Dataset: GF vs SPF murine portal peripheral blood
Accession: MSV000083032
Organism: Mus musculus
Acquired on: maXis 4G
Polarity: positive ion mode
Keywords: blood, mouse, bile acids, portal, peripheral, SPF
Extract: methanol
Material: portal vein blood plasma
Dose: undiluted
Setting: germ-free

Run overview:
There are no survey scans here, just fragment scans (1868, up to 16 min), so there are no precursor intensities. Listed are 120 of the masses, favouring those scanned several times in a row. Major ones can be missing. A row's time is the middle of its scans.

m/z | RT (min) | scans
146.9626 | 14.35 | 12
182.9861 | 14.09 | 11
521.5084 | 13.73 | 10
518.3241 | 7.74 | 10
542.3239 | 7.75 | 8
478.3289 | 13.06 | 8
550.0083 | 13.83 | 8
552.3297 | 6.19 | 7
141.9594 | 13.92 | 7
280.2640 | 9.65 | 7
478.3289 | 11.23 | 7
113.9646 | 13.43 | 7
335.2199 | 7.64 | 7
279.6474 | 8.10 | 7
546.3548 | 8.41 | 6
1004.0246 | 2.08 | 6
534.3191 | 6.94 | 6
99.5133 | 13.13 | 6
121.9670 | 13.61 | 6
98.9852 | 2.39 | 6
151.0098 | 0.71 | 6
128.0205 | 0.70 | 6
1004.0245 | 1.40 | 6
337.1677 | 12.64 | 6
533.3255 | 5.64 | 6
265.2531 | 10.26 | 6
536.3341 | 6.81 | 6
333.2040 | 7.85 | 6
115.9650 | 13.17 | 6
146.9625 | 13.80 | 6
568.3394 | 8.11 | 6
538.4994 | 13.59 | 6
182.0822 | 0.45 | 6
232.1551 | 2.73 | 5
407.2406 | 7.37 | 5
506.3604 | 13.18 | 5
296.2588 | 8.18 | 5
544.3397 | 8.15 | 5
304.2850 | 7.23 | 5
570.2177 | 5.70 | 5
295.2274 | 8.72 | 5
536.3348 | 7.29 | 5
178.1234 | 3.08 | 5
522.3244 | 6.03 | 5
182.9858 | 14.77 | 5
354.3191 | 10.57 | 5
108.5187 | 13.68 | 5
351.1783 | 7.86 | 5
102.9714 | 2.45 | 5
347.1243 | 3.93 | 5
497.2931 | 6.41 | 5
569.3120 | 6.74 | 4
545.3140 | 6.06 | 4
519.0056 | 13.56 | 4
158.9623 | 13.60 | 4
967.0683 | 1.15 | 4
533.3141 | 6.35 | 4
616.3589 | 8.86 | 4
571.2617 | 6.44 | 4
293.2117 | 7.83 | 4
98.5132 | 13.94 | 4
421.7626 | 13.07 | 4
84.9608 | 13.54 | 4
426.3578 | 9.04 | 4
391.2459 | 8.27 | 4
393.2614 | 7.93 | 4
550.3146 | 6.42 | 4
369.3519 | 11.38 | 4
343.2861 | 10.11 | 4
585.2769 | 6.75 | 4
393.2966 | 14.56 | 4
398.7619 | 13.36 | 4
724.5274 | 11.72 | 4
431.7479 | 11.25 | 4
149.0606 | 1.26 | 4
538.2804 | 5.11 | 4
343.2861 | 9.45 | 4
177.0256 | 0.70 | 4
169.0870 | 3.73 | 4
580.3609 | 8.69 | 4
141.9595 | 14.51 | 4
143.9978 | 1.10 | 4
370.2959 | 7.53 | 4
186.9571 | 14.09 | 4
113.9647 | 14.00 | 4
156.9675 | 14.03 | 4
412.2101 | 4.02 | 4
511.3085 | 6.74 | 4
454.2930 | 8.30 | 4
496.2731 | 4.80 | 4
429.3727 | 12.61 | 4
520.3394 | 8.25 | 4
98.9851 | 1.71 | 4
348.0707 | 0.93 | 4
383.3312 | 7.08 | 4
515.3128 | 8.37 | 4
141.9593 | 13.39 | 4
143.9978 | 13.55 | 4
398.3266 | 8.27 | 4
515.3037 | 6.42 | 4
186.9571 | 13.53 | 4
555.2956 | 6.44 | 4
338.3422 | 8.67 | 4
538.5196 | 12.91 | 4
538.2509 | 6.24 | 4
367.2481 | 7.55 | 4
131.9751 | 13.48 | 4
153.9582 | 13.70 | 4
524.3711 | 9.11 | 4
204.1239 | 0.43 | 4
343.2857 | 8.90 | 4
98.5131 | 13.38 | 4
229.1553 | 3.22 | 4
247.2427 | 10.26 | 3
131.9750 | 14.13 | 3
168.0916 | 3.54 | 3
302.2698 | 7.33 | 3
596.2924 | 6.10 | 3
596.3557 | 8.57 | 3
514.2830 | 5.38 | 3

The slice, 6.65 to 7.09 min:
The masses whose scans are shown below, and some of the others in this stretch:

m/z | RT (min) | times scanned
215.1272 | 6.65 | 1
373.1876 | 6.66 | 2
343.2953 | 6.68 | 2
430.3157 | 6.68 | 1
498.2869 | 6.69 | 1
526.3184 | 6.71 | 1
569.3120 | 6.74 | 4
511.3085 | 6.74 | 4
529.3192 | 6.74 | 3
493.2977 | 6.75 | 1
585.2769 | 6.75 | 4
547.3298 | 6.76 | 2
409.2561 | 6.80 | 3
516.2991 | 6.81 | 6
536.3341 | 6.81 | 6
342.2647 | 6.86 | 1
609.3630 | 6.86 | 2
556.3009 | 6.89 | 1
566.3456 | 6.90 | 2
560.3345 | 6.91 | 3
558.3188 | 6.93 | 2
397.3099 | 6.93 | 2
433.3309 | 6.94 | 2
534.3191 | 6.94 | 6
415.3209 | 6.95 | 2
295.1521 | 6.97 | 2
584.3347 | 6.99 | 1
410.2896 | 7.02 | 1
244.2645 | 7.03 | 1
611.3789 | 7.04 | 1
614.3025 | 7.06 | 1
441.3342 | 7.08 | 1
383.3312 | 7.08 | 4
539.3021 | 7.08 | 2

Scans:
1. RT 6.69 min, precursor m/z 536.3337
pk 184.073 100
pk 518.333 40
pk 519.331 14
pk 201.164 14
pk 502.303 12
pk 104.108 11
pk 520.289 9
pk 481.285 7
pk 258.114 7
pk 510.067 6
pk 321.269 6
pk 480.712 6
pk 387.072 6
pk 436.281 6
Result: A weak lead: PC 18:1, C26H50NO8P, [M+H]+.
Fragment ions:
  104.108: C5H14NO+
  184.073: C5H15NO4P+
  201.164: C15H21+
  258.114: C15H16NO3+

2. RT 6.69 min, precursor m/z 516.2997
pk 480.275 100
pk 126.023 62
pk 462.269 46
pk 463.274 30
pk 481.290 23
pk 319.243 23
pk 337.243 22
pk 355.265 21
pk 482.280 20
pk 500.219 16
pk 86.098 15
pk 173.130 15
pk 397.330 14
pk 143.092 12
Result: Ion formula probably C26H46NO7S+.

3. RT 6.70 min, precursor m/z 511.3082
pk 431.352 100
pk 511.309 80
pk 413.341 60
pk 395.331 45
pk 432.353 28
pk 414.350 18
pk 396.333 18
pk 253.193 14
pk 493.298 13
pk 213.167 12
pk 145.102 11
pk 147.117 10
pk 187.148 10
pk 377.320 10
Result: Likely formula C28H50O8S ([M+H-2H2O]+, ion C28H47O6S+).

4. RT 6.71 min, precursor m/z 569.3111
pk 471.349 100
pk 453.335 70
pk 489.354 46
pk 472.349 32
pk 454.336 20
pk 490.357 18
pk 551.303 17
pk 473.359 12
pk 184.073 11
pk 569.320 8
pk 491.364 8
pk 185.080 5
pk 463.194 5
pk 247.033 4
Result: Ion formula probably C28H50NaO8S+. This scan alone may not settle the call.

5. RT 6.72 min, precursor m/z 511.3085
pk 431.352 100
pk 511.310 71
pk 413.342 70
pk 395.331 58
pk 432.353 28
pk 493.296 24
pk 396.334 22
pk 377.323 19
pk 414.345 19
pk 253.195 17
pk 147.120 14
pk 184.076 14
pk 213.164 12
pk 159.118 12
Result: Ion formula probably C28H47O6S+. This scan alone may not settle the call.

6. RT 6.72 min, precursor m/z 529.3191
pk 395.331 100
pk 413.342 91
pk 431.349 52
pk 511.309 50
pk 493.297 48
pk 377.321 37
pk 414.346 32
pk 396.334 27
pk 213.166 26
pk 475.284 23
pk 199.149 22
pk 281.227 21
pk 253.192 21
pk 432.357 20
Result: Appears at about the same time as scan 3, and the two masses fit one molecule, C28H50O8S, as [M+H-2H2O]+ there and [M+H-H2O]+ here. So this ion is probably C28H49O7S+.

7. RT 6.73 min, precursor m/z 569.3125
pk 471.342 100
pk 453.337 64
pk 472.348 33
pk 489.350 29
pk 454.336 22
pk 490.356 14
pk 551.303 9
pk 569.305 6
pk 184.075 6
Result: Likely formula C28H50O8S ([M+Na]+, ion C28H50NaO8S+).

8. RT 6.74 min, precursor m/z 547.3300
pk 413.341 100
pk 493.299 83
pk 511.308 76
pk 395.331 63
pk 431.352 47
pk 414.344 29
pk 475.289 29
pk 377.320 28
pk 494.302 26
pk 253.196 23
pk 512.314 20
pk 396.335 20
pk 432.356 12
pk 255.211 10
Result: Comes out with scan 3, and together they fit one molecule, C28H50O8S, as [M+H-2H2O]+ there and [M+H]+ here. So this ion is probably C28H51O8S+.

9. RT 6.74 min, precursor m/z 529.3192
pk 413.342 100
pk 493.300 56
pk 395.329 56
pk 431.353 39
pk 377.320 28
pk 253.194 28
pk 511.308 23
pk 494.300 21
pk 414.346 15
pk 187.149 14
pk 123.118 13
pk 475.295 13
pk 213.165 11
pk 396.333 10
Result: Appears at about the same time as scan 3, and the two masses fit one molecule, C28H50O8S, as [M+H-2H2O]+ there and [M+H-H2O]+ here. That would make the ion C28H49O7S+.

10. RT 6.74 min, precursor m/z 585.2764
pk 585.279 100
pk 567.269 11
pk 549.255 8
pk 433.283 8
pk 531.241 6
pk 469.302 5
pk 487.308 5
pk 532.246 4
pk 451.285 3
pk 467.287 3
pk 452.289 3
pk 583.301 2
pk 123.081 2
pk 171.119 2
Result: Neutral losses: H2O to 567.269. Low-mass fragments fit 123.081 C8H11O+.

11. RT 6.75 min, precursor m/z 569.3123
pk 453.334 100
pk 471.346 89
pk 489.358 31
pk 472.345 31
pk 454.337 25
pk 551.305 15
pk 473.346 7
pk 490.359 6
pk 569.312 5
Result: Likely formula C28H50O8S ([M+Na]+, ion C28H50NaO8S+).

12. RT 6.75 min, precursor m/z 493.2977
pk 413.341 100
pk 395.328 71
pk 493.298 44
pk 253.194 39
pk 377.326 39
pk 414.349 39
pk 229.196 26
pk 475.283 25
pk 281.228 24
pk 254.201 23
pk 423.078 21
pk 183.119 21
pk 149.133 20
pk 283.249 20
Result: Ion formula probably C28H45O5S+.

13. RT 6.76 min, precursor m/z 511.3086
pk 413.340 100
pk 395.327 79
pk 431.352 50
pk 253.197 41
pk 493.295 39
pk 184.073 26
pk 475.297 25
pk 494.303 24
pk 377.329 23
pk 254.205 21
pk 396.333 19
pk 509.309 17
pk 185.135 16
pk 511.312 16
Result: Ion formula probably C28H47O6S+.

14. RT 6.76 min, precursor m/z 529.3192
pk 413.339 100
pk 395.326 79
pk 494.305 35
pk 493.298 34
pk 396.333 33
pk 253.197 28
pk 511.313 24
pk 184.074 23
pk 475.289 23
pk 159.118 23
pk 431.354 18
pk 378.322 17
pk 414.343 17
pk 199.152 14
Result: Appears at about the same time as scan 3, and together they fit one molecule, C28H50O8S, as [M+H-2H2O]+ there and [M+H-H2O]+ here. That would make the ion C28H49O7S+.

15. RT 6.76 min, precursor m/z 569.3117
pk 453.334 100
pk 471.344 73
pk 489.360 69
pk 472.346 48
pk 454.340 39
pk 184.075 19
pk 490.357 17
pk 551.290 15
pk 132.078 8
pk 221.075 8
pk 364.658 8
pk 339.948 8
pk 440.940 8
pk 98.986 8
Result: Likely formula C28H50O8S ([M+Na]+, ion C28H50NaO8S+).

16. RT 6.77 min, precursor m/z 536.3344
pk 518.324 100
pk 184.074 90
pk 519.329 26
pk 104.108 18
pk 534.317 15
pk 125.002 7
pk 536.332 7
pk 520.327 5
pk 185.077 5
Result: Ion formula probably C26H51NO8P+.

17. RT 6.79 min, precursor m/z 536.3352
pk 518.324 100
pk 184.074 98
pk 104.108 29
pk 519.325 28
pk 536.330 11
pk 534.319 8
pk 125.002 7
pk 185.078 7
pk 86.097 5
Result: Ion formula probably C26H51NO8P+. This scan alone may not settle the call.

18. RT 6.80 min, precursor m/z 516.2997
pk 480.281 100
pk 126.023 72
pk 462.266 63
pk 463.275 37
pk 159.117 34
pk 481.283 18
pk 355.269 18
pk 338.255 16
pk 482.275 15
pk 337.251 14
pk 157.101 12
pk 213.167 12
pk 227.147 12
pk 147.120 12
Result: Ion formula probably C26H46NO7S+.
Fragment ions:
  126.023: C2H8NO3S+
  147.120: C8H19S+
  157.101: C12H13+
  159.117: C12H15+
  227.147: C13H23OS+
  338.255: C16H36NO6+
  355.269: C21H39O2S+
  463.275: C23H43O7S+ loss of C3H3N
  480.281: C26H42NO5S+ loss of 2 H2O
Possible structures for C26H45NO7S [M+H]+ (probability):
  taurohyocholic acid, CC(CCC(=O)NCCS(=O)(=O)O)C1CCC2C3C(O)C(O)C4CC(O)CCC4(C)C3CCC12C, p=0.26
  CC(CCC(=O)NCCS(=O)(=O)O)C1CCC2C3(O)CCC4CC(O)CCC4(C)C3CC(O)C12C, p=0.07
  Taurocholic acid, CC(CCC(=O)NCCS(=O)(=O)O)C1CCC2C3C(O)CC4CC(O)CCC4(C)C3CC(O)C12C, p=0.05
  none of these, p=0.62

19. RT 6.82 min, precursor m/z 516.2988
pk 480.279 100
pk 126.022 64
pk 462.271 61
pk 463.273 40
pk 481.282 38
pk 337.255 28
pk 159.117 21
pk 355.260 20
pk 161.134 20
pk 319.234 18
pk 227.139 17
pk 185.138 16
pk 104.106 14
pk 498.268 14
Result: Likely formula C26H45NO7S ([M+H]+, ion C26H46NO7S+).
Fragment ions:
  126.022: C2H8NO3S+
  159.117: C12H15+
  161.134: C12H17+
  319.234: C20H33NS+•
  337.255: C24H33O+
  463.273: C23H43O7S+ loss of C3H3N
  480.279: C26H42NO5S+ loss of 2 H2O
  498.268: C26H42O7S+•
Possible structures for C26H45NO7S [M+H]+ (probability):
  taurohyocholic acid, CC(CCC(=O)NCCS(=O)(=O)O)C1CCC2C3C(O)C(O)C4CC(O)CCC4(C)C3CCC12C, p=0.26
  CC(CCC(=O)NCCS(=O)(=O)O)C1CCC2C3(O)CCC4CC(O)CCC4(C)C3CC(O)C12C, p=0.18
  none of these, p=0.56

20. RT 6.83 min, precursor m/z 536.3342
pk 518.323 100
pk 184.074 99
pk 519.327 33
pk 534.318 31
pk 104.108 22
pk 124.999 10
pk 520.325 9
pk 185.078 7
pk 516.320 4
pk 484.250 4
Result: Ion formula probably C26H51NO8P+. This scan alone may not settle the call.

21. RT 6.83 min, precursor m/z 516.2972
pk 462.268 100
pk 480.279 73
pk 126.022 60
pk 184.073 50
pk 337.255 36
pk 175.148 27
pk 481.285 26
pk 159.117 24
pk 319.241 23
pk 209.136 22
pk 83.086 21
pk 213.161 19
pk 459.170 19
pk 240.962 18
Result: Neutral losses: 2 H2O to 480.279, 3 H2O to 462.268. Low-mass fragments fit 83.086 C6H11+. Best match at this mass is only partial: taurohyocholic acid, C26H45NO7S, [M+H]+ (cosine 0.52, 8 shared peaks).

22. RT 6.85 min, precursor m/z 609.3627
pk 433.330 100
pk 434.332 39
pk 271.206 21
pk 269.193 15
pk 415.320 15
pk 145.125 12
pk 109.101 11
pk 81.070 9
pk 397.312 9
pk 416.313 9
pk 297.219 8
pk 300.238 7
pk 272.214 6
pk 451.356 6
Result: Ion formula probably C33H53O10+. This spectrum alone may not be enough to confirm it.

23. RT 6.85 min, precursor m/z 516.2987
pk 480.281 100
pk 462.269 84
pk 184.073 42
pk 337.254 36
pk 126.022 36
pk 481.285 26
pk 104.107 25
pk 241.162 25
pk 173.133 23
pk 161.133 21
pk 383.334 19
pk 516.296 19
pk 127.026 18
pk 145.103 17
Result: Neutral losses: 3 H2O to 462.269. Low-mass fragments fit 173.133 C13H17+, 161.133 C12H17+, 104.107 C5H14NO+. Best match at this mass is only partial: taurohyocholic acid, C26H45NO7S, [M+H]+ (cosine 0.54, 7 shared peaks).

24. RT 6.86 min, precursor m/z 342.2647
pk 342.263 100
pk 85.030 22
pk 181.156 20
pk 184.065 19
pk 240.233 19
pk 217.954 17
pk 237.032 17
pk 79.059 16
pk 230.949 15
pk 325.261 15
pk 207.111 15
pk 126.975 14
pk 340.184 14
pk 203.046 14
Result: Ion formula probably C19H36NO4+. This scan alone may not settle the call. Much of the strong signal is not assigned to this ion.

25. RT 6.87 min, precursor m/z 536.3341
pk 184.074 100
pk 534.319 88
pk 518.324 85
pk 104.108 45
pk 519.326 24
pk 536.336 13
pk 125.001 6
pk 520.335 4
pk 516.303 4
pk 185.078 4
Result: Likely formula C26H50NO8P ([M+H]+, ion C26H51NO8P+).

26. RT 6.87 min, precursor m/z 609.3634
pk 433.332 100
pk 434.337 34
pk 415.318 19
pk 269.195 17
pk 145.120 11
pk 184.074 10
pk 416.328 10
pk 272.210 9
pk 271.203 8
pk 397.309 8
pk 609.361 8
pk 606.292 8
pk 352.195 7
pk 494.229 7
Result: Ion formula probably C33H53O10+. This spectrum alone may not be enough to confirm it.
Fragment ions:
  433.332: C27H45O4+
  609.361: precursor

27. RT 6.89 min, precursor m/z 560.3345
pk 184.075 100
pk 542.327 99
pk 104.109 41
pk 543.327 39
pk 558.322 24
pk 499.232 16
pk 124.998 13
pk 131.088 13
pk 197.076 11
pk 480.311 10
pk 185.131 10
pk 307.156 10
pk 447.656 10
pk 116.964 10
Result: Likely formula C28H50NO8P ([M+H]+, ion C28H51NO8P+). Likely class: Glycerophospholipids.
Fragment ions:
  184.075: C5H15NO4P+
  307.156: C17H23O5+
  480.311: C23H47NO7P+ loss of C5H4O
  542.327: C28H49NO7P+ loss of H2O

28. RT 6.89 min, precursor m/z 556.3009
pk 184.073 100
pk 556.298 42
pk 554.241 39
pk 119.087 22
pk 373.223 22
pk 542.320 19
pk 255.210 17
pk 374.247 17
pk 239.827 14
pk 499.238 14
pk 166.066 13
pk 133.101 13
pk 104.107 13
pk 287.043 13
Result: The ion is C26H48NNaO8P+. Another ion of the same compound would help confirm this.

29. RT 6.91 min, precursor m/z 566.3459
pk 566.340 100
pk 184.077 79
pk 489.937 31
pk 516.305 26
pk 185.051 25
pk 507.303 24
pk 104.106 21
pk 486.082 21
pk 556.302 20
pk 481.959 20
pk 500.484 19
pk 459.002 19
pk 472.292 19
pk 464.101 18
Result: Unassigned.

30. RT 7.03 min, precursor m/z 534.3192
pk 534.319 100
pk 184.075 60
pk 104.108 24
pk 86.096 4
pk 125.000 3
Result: Probably PC 18:2, C26H48NO8P, as [M+H]+. This scan alone may not settle the call.
Fragment ions:
  86.096: C5H12N+
  104.108: C5H14NO+
  125.000: C2H6O4P+
  184.075: C5H15NO4P+
  534.319: precursor

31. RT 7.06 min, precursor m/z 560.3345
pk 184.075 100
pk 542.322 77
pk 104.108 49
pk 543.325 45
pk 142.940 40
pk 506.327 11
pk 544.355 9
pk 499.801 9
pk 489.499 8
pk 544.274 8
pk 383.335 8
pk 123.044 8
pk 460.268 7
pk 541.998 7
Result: Likely formula C28H50NO8P ([M+H]+, ion C28H51NO8P+).

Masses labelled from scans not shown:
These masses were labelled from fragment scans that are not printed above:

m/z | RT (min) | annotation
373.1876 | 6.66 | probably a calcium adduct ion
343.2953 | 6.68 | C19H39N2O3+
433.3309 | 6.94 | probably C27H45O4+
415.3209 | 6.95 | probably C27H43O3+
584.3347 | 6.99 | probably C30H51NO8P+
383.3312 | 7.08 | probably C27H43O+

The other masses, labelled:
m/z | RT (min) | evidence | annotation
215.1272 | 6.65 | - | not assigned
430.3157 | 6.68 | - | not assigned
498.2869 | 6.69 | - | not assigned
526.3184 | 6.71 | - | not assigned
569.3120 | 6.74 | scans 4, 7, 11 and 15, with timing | probably [M+Na]+ of the molecule that gives 547.3298 (C28H50O8S)
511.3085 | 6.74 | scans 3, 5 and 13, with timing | probably [M+H-2H2O]+ of the molecule that gives 547.3298 (C28H50O8S)
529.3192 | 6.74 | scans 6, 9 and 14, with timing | probably [M+H-H2O]+ of the molecule that gives 547.3298 (C28H50O8S)
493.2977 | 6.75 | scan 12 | tentatively C28H45O5S+
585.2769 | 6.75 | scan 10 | not assigned
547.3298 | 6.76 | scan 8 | probably C28H50O8S [M+H]+
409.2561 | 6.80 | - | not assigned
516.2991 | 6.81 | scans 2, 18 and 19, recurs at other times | probably C26H45NO7S [M+H]+ (perhaps background, or a peak's tail)
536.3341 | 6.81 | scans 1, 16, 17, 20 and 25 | tentatively PC 18:1, C26H50NO8P [M+H]+
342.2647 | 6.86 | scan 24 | tentatively C19H36NO4+ (the spectrum may be mixed)
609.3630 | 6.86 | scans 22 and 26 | tentatively C33H53O10+
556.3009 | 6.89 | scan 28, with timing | probably [M+Na]+ of the molecule that gives 534.3191 (likely PC 18:2)
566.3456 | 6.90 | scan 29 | not assigned
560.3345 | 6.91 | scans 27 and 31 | probably C28H50NO8P [M+H]+
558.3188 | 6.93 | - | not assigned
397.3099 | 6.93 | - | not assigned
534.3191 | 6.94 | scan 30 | likely PC 18:2, C26H48NO8P [M+H]+
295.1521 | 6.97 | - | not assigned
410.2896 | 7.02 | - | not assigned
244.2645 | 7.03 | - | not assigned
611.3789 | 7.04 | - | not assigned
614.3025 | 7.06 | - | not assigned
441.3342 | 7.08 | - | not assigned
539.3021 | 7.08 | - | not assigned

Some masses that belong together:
- At 6.76 min, 4 masses probably come from one molecule, C28H50O8S: 547.3298 [M+H]+, 569.3120 [M+Na]+, 529.3192 [M+H-H2O]+ and 511.3085 [M+H-2H2O]+.
- At 6.94 min, 2 masses probably come from one molecule, likely PC 18:2 (C26H48NO8P): 534.3191 [M+H]+ and 556.3009 [M+Na]+.